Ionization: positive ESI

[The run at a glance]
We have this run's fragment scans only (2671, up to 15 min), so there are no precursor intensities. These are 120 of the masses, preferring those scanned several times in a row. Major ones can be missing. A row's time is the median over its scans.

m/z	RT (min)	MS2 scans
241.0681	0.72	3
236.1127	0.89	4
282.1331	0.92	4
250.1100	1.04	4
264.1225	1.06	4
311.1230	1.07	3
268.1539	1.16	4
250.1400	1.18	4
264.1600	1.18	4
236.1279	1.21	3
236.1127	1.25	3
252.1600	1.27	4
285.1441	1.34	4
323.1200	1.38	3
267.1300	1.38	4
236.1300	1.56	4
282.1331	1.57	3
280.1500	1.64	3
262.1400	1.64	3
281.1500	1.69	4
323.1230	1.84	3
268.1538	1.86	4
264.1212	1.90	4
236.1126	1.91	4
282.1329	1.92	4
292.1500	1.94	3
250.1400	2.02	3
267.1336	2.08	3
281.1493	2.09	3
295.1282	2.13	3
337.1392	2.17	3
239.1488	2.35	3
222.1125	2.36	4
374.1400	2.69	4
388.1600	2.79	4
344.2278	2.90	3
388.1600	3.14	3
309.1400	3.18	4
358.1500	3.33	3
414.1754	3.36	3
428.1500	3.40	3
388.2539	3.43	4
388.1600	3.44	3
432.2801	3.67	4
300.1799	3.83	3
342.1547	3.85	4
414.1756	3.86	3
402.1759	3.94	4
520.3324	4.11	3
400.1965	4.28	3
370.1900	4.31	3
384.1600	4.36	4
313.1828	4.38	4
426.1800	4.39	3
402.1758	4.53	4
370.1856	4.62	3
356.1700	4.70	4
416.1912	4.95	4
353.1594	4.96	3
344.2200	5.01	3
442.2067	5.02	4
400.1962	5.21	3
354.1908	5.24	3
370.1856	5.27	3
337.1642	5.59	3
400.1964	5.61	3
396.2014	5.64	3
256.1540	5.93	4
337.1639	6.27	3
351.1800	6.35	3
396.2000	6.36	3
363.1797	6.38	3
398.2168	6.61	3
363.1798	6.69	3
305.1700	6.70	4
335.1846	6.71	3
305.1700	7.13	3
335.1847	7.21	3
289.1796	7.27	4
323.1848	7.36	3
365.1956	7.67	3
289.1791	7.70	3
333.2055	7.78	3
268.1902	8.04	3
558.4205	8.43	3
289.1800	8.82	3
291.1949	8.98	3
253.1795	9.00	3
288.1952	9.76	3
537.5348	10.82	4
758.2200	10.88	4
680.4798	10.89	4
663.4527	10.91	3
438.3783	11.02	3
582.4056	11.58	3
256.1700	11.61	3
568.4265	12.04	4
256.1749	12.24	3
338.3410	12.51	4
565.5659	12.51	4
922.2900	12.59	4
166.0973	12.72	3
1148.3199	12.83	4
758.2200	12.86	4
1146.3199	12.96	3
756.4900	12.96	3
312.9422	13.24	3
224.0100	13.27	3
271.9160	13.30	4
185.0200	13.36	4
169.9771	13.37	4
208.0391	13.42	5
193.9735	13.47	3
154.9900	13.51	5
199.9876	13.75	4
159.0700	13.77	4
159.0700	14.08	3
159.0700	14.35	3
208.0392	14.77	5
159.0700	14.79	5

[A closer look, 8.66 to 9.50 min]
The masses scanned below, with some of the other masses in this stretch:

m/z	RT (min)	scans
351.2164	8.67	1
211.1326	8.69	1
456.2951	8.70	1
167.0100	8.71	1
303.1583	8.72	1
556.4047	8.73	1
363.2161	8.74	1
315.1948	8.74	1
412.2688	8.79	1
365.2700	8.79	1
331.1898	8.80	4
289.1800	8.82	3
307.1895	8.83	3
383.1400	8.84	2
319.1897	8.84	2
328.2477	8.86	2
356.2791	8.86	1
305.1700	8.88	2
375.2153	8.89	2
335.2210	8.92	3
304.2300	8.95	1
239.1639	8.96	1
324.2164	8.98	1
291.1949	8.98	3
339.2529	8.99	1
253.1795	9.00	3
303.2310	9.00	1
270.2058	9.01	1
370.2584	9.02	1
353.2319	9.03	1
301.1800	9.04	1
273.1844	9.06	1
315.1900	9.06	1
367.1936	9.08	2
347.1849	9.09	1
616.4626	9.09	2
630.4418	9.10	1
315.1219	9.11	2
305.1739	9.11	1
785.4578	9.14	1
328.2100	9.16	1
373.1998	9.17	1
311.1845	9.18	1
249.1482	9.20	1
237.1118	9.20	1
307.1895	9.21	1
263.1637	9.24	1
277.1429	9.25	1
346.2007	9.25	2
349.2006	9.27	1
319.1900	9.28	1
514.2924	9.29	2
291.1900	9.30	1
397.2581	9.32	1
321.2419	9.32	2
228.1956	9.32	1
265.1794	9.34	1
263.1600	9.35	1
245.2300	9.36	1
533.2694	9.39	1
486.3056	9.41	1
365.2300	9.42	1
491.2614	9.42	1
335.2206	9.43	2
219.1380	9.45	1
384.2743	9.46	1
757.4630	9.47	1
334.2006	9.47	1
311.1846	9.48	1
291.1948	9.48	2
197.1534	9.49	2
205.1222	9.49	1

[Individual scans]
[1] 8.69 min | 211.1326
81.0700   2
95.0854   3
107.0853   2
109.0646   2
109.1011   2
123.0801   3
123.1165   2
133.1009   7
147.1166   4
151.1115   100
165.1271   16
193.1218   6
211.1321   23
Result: Likely formula C12H18O3 ([M+H]+, ion C12H19O3+). (p = 0.92).
Annotated peaks: 151.1115 C10H15O+ (C2H4O2 lost) | 165.1271 C11H17O+ (CH2O2 lost) | 193.1218 C12H17O2+ (H2O lost) | 211.1321 precursor
Possible structures for C12H18O3 [M+H]+ (probability): Jasmonic acid, CCC=CCC1C(=O)CCC1CC(=O)O 21% | CCCc1oc(CCC(=O)O)c(C)c1C (in silico) 9% | other 70%

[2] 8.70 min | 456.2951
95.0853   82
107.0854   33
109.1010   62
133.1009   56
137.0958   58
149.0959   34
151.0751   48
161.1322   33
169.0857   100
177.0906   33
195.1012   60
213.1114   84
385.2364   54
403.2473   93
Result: Likely formula C24H38O7 ([M+NH4]+, ion C24H42NO7+). (p = 0.98).
Annotated peaks: 95.0853 C7H11+ | 107.0854 C8H11+ | 109.1010 C8H13+ | 137.0958 C9H13O+ | 149.0959 C10H13O+ | 151.0751 C9H11O2+ | 161.1322 C12H17+ | 169.0857 C9H13O3+ | 177.0906 C11H13O2+ | 195.1012 C11H15O3+ | 213.1114 C11H17O4+ | 385.2364 C24H33O4+ | 403.2473 C24H35O5+ (2 H2O + NH3 lost)

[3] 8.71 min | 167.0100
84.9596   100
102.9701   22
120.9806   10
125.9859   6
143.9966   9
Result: Reads as calcium adduct ion (CaC3H8N2O2Na+). (p = 0.86)

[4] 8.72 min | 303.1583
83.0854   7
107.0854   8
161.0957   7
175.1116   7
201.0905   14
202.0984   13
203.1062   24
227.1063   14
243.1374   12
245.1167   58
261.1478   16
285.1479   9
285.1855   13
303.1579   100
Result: Composition C18H23O4+; not identified further. (p = 1.00).
Annotated peaks: 83.0854 C6H11+ | 107.0854 C8H11+ (C10H12O4 lost) | 161.0957 C11H13O+ (C7H10O3 lost) | 175.1116 C12H15O+ (C6H8O3 lost) | 201.0905 C13H13O2+ (C5H10O2 lost) | 202.0984 C13H14O2+• | 203.1062 C13H15O2+ (C5H8O2 lost) | 227.1063 C15H15O2+ (C3H8O2 lost) | 243.1374 C16H19O2+ (C2H4O2 lost) | 245.1167 C15H17O3+ (C3H6O lost) | 261.1478 C16H21O3+ (C2H2O lost) | 285.1479 C18H21O3+ (H2O lost) | 303.1579 precursor

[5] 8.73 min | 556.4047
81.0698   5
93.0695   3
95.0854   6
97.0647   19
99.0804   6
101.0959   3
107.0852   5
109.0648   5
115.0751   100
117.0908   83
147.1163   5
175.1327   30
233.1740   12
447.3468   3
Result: Likely formula C27H54O10 ([M+NH4]+, ion C27H58NO10+). (p = 0.94).
Annotated peaks: 81.0698 C6H9+ | 95.0854 C7H11+ | 97.0647 C6H9O+ | 99.0804 C6H11O+ | 107.0852 C8H11+ | 109.0648 C7H9O+ | 115.0751 C6H11O2+ | 117.0908 C6H13O2+ | 147.1163 C11H15+ | 175.1327 C9H19O3+ | 233.1740 C12H25O4+

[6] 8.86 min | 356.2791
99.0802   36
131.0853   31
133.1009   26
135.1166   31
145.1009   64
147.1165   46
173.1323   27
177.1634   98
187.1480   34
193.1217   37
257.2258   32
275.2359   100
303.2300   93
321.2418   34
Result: [M+NH4]+ of C20H34O4; probably CC(CCC1(C)C(C)CCC2(CO)C(CO)=CCCC21)CC(=O)O or a near isomer. (p = 0.76). Likely class: Prenol lipids.
Annotated peaks: 99.0802 C6H11O+ | 131.0853 C10H11+ | 135.1166 C10H15+ | 147.1165 C11H15+ | 173.1323 C13H17+ | 177.1634 C13H21+ (C7H17NO4 lost) | 187.1480 C14H19+ | 193.1217 C12H17O2+ | 257.2258 C19H29+ | 275.2359 C19H31O+ | 321.2418 C20H33O3+ (H2O + NH3 lost)
Possible structures for C20H34O4 [M+NH4]+ (probability): CC(CCC1(C)C(C)CCC2(CO)C(CO)=CCCC21)CC(=O)O 30% | other 70%

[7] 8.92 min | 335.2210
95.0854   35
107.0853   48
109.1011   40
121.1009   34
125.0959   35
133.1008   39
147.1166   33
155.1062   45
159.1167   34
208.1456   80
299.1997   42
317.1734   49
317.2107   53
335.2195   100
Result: Composition C20H31O4+; not identified further. (p = 1.00).
Annotated peaks: 95.0854 C7H11+ | 107.0853 C8H11+ | 109.1011 C8H13+ | 125.0959 C8H13O+ | 147.1166 C11H15+ (C9H16O4 lost) | 155.1062 C9H15O2+ (C11H16O2 lost) | 208.1456 C13H20O2+• | 299.1997 C20H27O2+ (2 H2O lost) | 317.2107 C20H29O3+ (H2O lost) | 335.2195 precursor

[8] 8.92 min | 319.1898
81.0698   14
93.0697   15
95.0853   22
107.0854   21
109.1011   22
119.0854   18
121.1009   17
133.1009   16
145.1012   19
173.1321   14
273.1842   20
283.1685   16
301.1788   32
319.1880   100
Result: Level 3: related to the [M+H]+ ion of parthenolide, C=C1C(=O)OC2C1CCC(C)=CCCC1(C)OC21, with +C4H6O (+70.0419 Da). That gives C19H26O4 ([M+H]+). The scaffold is a hypothesis.
Annotated peaks: 81.0698 C6H9+ | 93.0697 C7H9+ | 95.0853 C7H11+ | 107.0854 C8H11+ | 109.1011 C8H13+ | 119.0854 C9H11+ | 273.1842 C18H25O2+ (CH2O2 lost) | 283.1685 C19H23O2+ (2 H2O lost) | 301.1788 C19H25O3+ (H2O lost) | 319.1880 precursor

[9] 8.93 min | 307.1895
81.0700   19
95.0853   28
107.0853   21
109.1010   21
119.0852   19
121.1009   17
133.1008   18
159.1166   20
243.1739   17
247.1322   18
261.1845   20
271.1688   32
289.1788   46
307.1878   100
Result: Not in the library, but it fragments like Damsin (C=C1C(=O)OC2C1CCC(C)C1CCC(=O)C12C) offset by +58.0419 = +C3H6O. So [M+H]+ of C18H26O4. The scaffold is a hypothesis.
Annotated peaks: 81.0700 C6H9+ | 95.0853 C7H11+ | 107.0853 C8H11+ | 119.0852 C9H11+ (C9H16O4 lost) | 243.1739 C17H23O+ (CH2O2 + H2O lost) | 247.1322 C15H19O3+ (C3H8O lost) | 261.1845 C17H25O2+ (CH2O2 lost) | 271.1688 C18H23O2+ (2 H2O lost) | 289.1788 C18H25O3+ (H2O lost) | 307.1878 precursor

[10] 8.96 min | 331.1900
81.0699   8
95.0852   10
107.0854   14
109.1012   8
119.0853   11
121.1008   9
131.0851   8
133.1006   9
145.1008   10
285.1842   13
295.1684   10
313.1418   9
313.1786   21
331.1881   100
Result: Composition C20H27O4+; not identified further. (p = 1.00).
Annotated peaks: 81.0699 C6H9+ | 95.0852 C7H11+ | 107.0854 C8H11+ | 109.1012 C8H13+ | 119.0853 C9H11+ | 131.0851 C10H11+ | 285.1842 C19H25O2+ (CH2O2 lost) | 295.1684 C20H23O2+ (2 H2O lost) | 313.1786 C20H25O3+ (H2O lost) | 331.1881 precursor

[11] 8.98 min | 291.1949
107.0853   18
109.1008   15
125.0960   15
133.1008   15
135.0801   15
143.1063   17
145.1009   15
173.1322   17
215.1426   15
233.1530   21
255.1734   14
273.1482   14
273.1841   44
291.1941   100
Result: Likely formula C18H26O3 ([M+H]+, ion C18H27O3+). (p = 0.75).
Annotated peaks: 107.0853 C8H11+ (C10H16O3 lost) | 109.1008 C8H13+ (C10H14O3 lost) | 125.0960 C8H13O+ (C10H14O2 lost) | 135.0801 C9H11O+ (C9H16O2 lost) | 143.1063 C8H15O2+ (C10H12O lost) | 173.1322 C13H17+ (C5H10O3 lost) | 215.1426 C15H19O+ (C3H8O2 lost) | 233.1530 C15H21O2+ (C3H6O lost) | 255.1734 C18H23O+ (2 H2O lost) | 273.1841 C18H25O2+ (H2O lost) | 291.1941 precursor

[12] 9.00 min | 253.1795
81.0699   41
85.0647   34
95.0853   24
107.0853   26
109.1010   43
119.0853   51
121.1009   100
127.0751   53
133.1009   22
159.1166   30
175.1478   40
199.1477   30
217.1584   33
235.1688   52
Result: Composition C15H25O3+; not identified further. (p = 1.00).
Annotated peaks: 81.0699 C6H9+ (C9H16O3 lost) | 85.0647 C5H9O+ (C10H16O2 lost) | 95.0853 C7H11+ (C8H14O3 lost) | 107.0853 C8H11+ (C7H14O3 lost) | 109.1010 C8H13+ (C7H12O3 lost) | 119.0853 C9H11+ (C6H14O3 lost) | 127.0751 C7H11O2+ (C8H14O lost) | 175.1478 C13H19+ (C2H6O3 lost) | 199.1477 C15H19+ (3 H2O lost) | 217.1584 C15H21O+ (2 H2O lost) | 235.1688 C15H23O2+ (H2O lost)

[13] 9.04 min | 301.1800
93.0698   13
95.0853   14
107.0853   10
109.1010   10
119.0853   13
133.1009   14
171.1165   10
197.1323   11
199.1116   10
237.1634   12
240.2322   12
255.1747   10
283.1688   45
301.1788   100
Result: Composition C19H25O3+; not identified further. (p = 1.00).
Annotated peaks: 93.0698 C7H9+ | 95.0853 C7H11+ | 107.0853 C8H11+ (C11H14O3 lost) | 109.1010 C8H13+ (C11H12O3 lost) | 119.0853 C9H11+ (C10H14O3 lost) | 171.1165 C13H15+ (C6H10O3 lost) | 197.1323 C15H17+ (C4H8O3 lost) | 199.1116 C14H15O+ (C5H10O2 lost) | 237.1634 C18H21+ (CH2O2 + H2O lost) | 255.1747 C18H23O+ (CH2O2 lost) | 283.1688 C19H23O2+ (H2O lost) | 301.1788 precursor

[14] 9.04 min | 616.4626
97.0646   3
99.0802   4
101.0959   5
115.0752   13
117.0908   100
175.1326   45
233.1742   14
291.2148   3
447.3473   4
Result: PPG (10), CC(O)COC(C)COC(C)COC(C)COC(C)COC(C)COC(C)COC(C)COC(C)COC(C)CO or a close isomer (C30H62O11, [M+NH4]+). (p = 0.95). Likely class: Organooxygen compounds.
Annotated peaks: 101.0959 C6H13O+ | 115.0752 C6H11O2+ | 117.0908 C6H13O2+ | 175.1326 C9H19O3+ | 233.1742 C12H25O4+
Possible structures for C30H62O11 [M+NH4]+ (probability): PPG (10), CC(O)COC(C)COC(C)COC(C)COC(C)COC(C)COC(C)COC(C)COC(C)COC(C)CO 48% | CC(O)COC(C)COC(C)COC(C)COC(C)COCC(C)OCC(C)OCC(C)OCC(C)OCC(C)O 10% | other 42%

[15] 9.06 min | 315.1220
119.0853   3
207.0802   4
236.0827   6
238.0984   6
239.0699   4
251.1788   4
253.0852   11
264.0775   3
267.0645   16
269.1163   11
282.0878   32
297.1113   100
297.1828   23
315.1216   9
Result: Likely formula C18H18O5 ([M+H]+, ion C18H19O5+). (p = 0.98).
Annotated peaks: 207.0802 C15H11O+ (C3H8O4 lost) | 239.0699 C15H11O3+ (C3H8O2 lost) | 253.0852 C16H13O3+ (C2H6O2 lost) | 267.0645 C16H11O4+ | 269.1163 C17H17O3+ (CH2O2 lost) | 282.0878 C17H14O4+• | 297.1113 C18H17O4+ (H2O lost) | 315.1216 precursor

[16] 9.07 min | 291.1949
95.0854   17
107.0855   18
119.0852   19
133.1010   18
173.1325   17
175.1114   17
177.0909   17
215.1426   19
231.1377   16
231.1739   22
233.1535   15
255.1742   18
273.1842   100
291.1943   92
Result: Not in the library, but it fragments like parthenolide (C=C1C(=O)OC2C1CCC(C)=CCCC1(C)OC21) offset by +42.0470 = +C3H6. Likely C18H26O3, observed as [M+H]+. The link is tentative.
Annotated peaks: 95.0854 C7H11+ (C11H16O3 lost) | 107.0855 C8H11+ (C10H16O3 lost) | 119.0852 C9H11+ (C9H16O3 lost) | 173.1325 C13H17+ (C5H10O3 lost) | 175.1114 C12H15O+ (C6H12O2 lost) | 215.1426 C15H19O+ (C3H8O2 lost) | 231.1377 C15H19O2+ (C3H8O lost) | 231.1739 C16H23O+ (C2H4O2 lost) | 233.1535 C15H21O2+ (C3H6O lost) | 255.1742 C18H23O+ (2 H2O lost) | 273.1842 C18H25O2+ (H2O lost) | 291.1943 precursor

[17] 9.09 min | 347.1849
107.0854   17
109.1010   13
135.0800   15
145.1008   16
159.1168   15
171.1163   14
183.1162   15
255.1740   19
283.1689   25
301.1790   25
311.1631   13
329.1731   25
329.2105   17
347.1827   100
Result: Composition C20H27O5+; not identified further. (p = 1.00).
Annotated peaks: 107.0854 C8H11+ | 109.1010 C8H13+ | 135.0800 C9H11O+ | 171.1163 C13H15+ (C7H12O5 lost) | 183.1162 C14H15+ (C6H12O5 lost) | 255.1740 C18H23O+ (C2H4O4 lost) | 283.1689 C19H23O2+ (CH2O2 + H2O lost) | 301.1790 C19H25O3+ (CH2O2 lost) | 311.1631 C20H23O3+ (2 H2O lost) | 329.1731 C20H25O4+ (H2O lost) | 347.1827 precursor

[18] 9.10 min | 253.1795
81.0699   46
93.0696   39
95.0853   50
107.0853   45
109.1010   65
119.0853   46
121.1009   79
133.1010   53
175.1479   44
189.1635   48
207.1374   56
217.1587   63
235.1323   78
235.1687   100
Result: Composition C15H25O3+; not identified further. (p = 1.00).
Annotated peaks: 81.0699 C6H9+ (C9H16O3 lost) | 93.0696 C7H9+ (C8H16O3 lost) | 95.0853 C7H11+ (C8H14O3 lost) | 107.0853 C8H11+ (C7H14O3 lost) | 109.1010 C8H13+ (C7H12O3 lost) | 119.0853 C9H11+ (C6H14O3 lost) | 175.1479 C13H19+ (C2H6O3 lost) | 189.1635 C14H21+ (CH2O2 + H2O lost) | 207.1374 C13H19O2+ (C2H6O lost) | 217.1587 C15H21O+ (2 H2O lost) | 235.1687 C15H23O2+ (H2O lost)

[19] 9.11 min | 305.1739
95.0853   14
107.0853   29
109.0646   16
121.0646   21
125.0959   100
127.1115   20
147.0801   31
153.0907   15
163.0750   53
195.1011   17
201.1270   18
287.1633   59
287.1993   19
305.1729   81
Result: Composition C18H25O4+; not identified further. (p = 1.00).
Annotated peaks: 95.0853 C7H11+ | 107.0853 C8H11+ (C10H14O4 lost) | 109.0646 C7H9O+ (C11H16O3 lost) | 121.0646 C8H9O+ (C10H16O3 lost) | 125.0959 C8H13O+ (C10H12O3 lost) | 127.1115 C8H15O+ (C10H10O3 lost) | 147.0801 C10H11O+ (C8H14O3 lost) | 153.0907 C9H13O2+ (C9H12O2 lost) | 163.0750 C10H11O2+ (C8H14O2 lost) | 195.1011 C11H15O3+ (C7H10O lost) | 201.1270 C14H17O+ (C4H8O3 lost) | 287.1633 C18H23O3+ (H2O lost) | 305.1729 precursor

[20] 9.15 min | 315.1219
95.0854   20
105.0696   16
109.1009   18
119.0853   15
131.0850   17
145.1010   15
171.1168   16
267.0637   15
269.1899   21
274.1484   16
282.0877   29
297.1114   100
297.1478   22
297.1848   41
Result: Likely formula C18H18O5 ([M+H]+, ion C18H19O5+). (p = 0.84).
Annotated peaks: 95.0854 C7H11+ | 105.0696 C8H9+ | 109.1009 C8H13+ | 119.0853 C9H11+ (C9H8O5 lost) | 131.0850 C10H11+ (C8H8O5 lost) | 171.1168 C13H15+ (C5H4O5 lost) | 267.0637 C16H11O4+ | 282.0877 C17H14O4+• | 297.1114 C18H17O4+ (H2O lost)

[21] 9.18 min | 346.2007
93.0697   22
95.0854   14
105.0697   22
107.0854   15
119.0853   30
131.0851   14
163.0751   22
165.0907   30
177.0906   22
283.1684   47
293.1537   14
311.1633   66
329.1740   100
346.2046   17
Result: Likely formula C20H24O4 ([M+NH4]+, ion C20H28NO4+). (p = 0.99).
Annotated peaks: 93.0697 C7H9+ | 95.0854 C7H11+ | 105.0697 C8H9+ | 107.0854 C8H11+ | 119.0853 C9H11+ | 131.0851 C10H11+ | 163.0751 C10H11O2+ (C10H17NO2 lost) | 165.0907 C10H13O2+ (C10H15NO2 lost) | 177.0906 C11H13O2+ (C9H15NO2 lost) | 283.1684 C19H23O2+ (CH5NO2 lost) | 293.1537 C20H21O2+ (2 H2O + NH3 lost) | 311.1633 C20H23O3+ (H2O + NH3 lost) | 329.1740 C20H25O4+ (NH3 lost) | 346.2046 precursor
Possible structures for C20H24O4 [M+NH4]+ (probability): CC1CCC2=C(C(=O)OC2)C2C=CC2C1(C)CCC1=CCOC1=O 10% | Crocetin, CC(C=CC=C(C)C(=O)O)=CC=CC=C(C)C=CC=C(C)C(=O)O 8% | other 82%

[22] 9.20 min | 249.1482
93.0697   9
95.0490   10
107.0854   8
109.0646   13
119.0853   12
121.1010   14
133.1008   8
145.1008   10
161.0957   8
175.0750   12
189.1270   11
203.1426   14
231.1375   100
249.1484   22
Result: Likely formula C15H20O3 ([M+H]+, ion C15H21O3+). (p = 0.79).
Annotated peaks: 93.0697 C7H9+ (C8H12O3 lost) | 95.0490 C6H7O+ (C9H14O2 lost) | 107.0854 C8H11+ (C7H10O3 lost) | 109.0646 C7H9O+ (C8H12O2 lost) | 119.0853 C9H11+ (C6H10O3 lost) | 161.0957 C11H13O+ (C4H8O2 lost) | 175.0750 C11H11O2+ (C4H10O lost) | 189.1270 C13H17O+ (C2H4O2 lost) | 203.1426 C14H19O+ (CH2O2 lost) | 231.1375 C15H19O2+ (H2O lost) | 249.1484 precursor

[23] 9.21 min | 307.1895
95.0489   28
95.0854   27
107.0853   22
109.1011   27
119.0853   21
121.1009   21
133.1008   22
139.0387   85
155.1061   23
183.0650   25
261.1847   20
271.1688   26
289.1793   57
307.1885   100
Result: Ion formula probably C18H27O4+. (p = 0.65).
Annotated peaks: 95.0489 C6H7O+ | 95.0854 C7H11+ | 107.0853 C8H11+ | 109.1011 C8H13+ (C10H14O4 lost) | 119.0853 C9H11+ (C9H16O4 lost) | 139.0387 C7H7O3+ (C11H20O lost) | 155.1061 C9H15O2+ (C9H12O2 lost) | 183.0650 C9H11O4+ (C9H16 lost) | 261.1847 C17H25O2+ (CH2O2 lost) | 271.1688 C18H23O2+ (2 H2O lost) | 289.1793 C18H25O3+ (H2O lost) | 307.1885 precursor

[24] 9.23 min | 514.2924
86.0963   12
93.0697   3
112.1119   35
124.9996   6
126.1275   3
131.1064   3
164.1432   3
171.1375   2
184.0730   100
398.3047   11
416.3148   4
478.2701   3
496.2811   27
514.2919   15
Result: lysophosphatidylcholine; LPC 18:5; C26H44NO7P; [M+H]+.
Annotated peaks: 86.0963 C5H12N+ | 112.1119 C7H14N+ | 124.9996 C2H6O4P+ | 184.0730 C5H15NO4P+ | 496.2811 C26H43NO6P+ (H2O lost) | 514.2919 precursor

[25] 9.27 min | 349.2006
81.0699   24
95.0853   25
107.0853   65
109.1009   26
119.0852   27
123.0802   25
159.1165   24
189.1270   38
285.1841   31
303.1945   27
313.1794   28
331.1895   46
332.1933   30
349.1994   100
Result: Composition C20H29O5+; not identified further. (p = 1.00).
Annotated peaks: 81.0699 C6H9+ | 95.0853 C7H11+ | 107.0853 C8H11+ | 109.1009 C8H13+ | 119.0852 C9H11+ | 123.0802 C8H11O+ | 189.1270 C13H17O+ (C7H12O4 lost) | 285.1841 C19H25O2+ (CH2O2 + H2O lost) | 303.1945 C19H27O3+ (CH2O2 lost) | 313.1794 C20H25O3+ (2 H2O lost) | 331.1895 C20H27O4+ (H2O lost) | 349.1994 precursor

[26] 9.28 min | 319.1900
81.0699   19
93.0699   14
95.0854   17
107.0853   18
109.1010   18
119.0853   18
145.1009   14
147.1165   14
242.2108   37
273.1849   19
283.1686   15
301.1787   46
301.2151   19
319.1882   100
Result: Composition C19H27O4+; not identified further. (p = 0.99).
Annotated peaks: 81.0699 C6H9+ | 93.0699 C7H9+ | 95.0854 C7H11+ | 107.0853 C8H11+ | 109.1010 C8H13+ | 119.0853 C9H11+ | 147.1165 C11H15+ (C8H12O4 lost) | 273.1849 C18H25O2+ (CH2O2 lost) | 283.1686 C19H23O2+ (2 H2O lost) | 301.1787 C19H25O3+ (H2O lost) | 319.1882 precursor

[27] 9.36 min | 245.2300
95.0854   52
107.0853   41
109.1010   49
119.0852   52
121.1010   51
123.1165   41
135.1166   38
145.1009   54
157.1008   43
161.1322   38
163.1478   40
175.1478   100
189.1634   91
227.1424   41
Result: No formula scored well. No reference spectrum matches.

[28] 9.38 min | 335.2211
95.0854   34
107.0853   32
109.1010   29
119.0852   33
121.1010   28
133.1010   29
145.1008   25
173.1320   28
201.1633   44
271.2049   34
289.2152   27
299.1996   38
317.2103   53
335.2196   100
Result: Composition C20H31O4+; not identified further. (p = 1.00).
Annotated peaks: 95.0854 C7H11+ | 107.0853 C8H11+ | 109.1010 C8H13+ | 119.0852 C9H11+ | 173.1320 C13H17+ (C7H14O4 lost) | 201.1633 C15H21+ (C5H10O4 lost) | 271.2049 C19H27O+ (CH2O2 + H2O lost) | 289.2152 C19H29O2+ (CH2O2 lost) | 299.1996 C20H27O2+ (2 H2O lost) | 317.2103 C20H29O3+ (H2O lost) | 335.2196 precursor

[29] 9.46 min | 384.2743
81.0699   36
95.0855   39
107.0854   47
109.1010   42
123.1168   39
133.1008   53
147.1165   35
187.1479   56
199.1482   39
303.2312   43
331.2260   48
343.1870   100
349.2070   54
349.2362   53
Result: Likely formula C21H34O5 ([M+NH4]+, ion C21H38NO5+). (p = 0.91).
Annotated peaks: 81.0699 C6H9+ | 95.0855 C7H11+ | 107.0854 C8H11+ | 109.1010 C8H13+ | 123.1168 C9H15+ | 147.1165 C11H15+ | 187.1479 C14H19+ | 199.1482 C15H19+ | 303.2312 C20H31O2+ | 331.2260 C21H31O3+ (2 H2O + NH3 lost) | 349.2362 C21H33O4+ (H2O + NH3 lost)

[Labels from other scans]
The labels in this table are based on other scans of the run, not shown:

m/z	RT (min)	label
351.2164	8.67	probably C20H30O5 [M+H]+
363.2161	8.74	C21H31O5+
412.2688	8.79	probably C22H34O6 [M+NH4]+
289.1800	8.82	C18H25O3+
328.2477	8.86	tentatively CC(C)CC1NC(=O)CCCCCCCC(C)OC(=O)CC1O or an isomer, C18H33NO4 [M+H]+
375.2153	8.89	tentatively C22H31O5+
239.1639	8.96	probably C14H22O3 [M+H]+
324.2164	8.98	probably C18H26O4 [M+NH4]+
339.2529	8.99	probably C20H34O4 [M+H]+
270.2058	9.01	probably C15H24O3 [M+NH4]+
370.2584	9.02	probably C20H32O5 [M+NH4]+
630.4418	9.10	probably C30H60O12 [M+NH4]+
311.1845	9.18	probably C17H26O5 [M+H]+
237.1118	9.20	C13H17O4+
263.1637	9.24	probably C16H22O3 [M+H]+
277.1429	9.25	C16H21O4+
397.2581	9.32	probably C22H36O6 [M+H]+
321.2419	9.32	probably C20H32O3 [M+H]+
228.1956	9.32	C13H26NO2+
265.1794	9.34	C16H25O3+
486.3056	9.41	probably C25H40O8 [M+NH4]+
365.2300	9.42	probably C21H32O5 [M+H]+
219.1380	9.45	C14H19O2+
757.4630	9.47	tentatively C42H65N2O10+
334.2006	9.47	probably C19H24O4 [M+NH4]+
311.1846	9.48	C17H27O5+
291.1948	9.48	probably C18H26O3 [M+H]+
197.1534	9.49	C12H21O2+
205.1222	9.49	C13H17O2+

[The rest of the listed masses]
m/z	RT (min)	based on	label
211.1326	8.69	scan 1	probably C12H18O3 [M+H]+
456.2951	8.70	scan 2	probably C24H38O7 [M+NH4]+
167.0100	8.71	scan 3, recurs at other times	probably a calcium adduct ion (perhaps background, or a peak's tail)
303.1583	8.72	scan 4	C18H23O4+
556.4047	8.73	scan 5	probably C27H54O10 [M+NH4]+
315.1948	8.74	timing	probably [M+H-2H2O]+ of the molecule that gives 351.2164 (C20H30O5)
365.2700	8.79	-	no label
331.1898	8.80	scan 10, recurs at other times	C20H27O4+ (perhaps background, or a peak's tail)
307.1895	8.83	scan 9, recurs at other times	probably C18H26O4 [M+H]+ (perhaps background, or a peak's tail)
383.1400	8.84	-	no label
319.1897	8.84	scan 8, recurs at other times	probably C19H26O4 [M+H]+ (perhaps background, or a peak's tail)
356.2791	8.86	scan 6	likely CC(CCC1(C)C(C)CCC2(CO)C(CO)=CCCC21)CC(=O)O or an isomer, C20H34O4 [M+NH4]+
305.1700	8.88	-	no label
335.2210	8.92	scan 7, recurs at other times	C20H31O4+ (perhaps background, or a peak's tail)
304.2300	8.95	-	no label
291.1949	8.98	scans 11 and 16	probably C18H26O3 [M+H]+
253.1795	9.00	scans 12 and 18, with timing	probably [M+H]+ of the molecule that gives 270.2058 (C15H24O3)
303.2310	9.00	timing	probably [M+H-2H2O]+ of the molecule that gives 339.2529 (C20H34O4)
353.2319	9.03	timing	probably [M+H]+ of the molecule that gives 370.2584 (C20H32O5)
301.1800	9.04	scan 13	C19H25O3+
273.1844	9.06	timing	probably [M+H-H2O]+ of the molecule that gives 291.1949 (C18H26O3)
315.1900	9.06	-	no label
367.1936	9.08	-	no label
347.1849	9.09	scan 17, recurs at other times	C20H27O5+ (perhaps background, or a peak's tail)
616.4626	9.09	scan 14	PPG (10) or an isomer, C30H62O11 [M+NH4]+, usually a lab contaminant
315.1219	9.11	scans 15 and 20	probably C18H18O5 [M+H]+
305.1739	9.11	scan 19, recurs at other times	C18H25O4+ (perhaps background, or a peak's tail)
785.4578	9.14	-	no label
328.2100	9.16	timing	probably [M+NH4]+ of the molecule that gives 311.1845 (C17H26O5)
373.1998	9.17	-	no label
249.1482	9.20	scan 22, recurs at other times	probably C15H20O3 [M+H]+ (perhaps background, or a peak's tail)
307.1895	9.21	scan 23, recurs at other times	tentatively C18H27O4+ (perhaps background, or a peak's tail)
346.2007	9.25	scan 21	probably C20H24O4 [M+NH4]+
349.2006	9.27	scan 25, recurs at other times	C20H29O5+ (perhaps background, or a peak's tail)
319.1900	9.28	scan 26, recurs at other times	C19H27O4+ (perhaps background, or a peak's tail)
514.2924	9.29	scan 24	LPC 18:5, C26H44NO7P [M+H]+
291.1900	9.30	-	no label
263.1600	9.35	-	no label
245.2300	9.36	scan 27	no label
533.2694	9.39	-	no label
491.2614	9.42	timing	probably [M+Na]+ of the molecule that gives 486.3056 (C25H40O8)
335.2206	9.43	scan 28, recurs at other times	C20H31O4+ (perhaps background, or a peak's tail)
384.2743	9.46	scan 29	probably C21H34O5 [M+NH4]+

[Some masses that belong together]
- At 8.67 min, 2 masses probably come from one molecule, C20H30O5: 351.2164 [M+H]+ and 315.1948 [M+H-2H2O]+.
- At 8.98 min, 2 masses probably come from one molecule, C18H26O3: 291.1949 [M+H]+ and 273.1844 [M+H-H2O]+.
- At 8.99 min, 2 masses probably come from one molecule, C20H34O4: 339.2529 [M+H]+ and 303.2310 [M+H-2H2O]+.
- At 9.01 min, 2 masses probably come from one molecule, C15H24O3: 270.2058 [M+NH4]+ and 253.1795 [M+H]+.
- At 9.02 min, 2 masses probably come from one molecule, C20H32O5: 370.2584 [M+NH4]+ and 353.2319 [M+H]+.
- At 9.18 min, 2 masses probably come from one molecule, C17H26O5: 311.1845 [M+H]+ and 328.2100 [M+NH4]+.
- At 9.41 min, 2 masses probably come from one molecule, C25H40O8: 486.3056 [M+NH4]+ and 491.2614 [M+Na]+.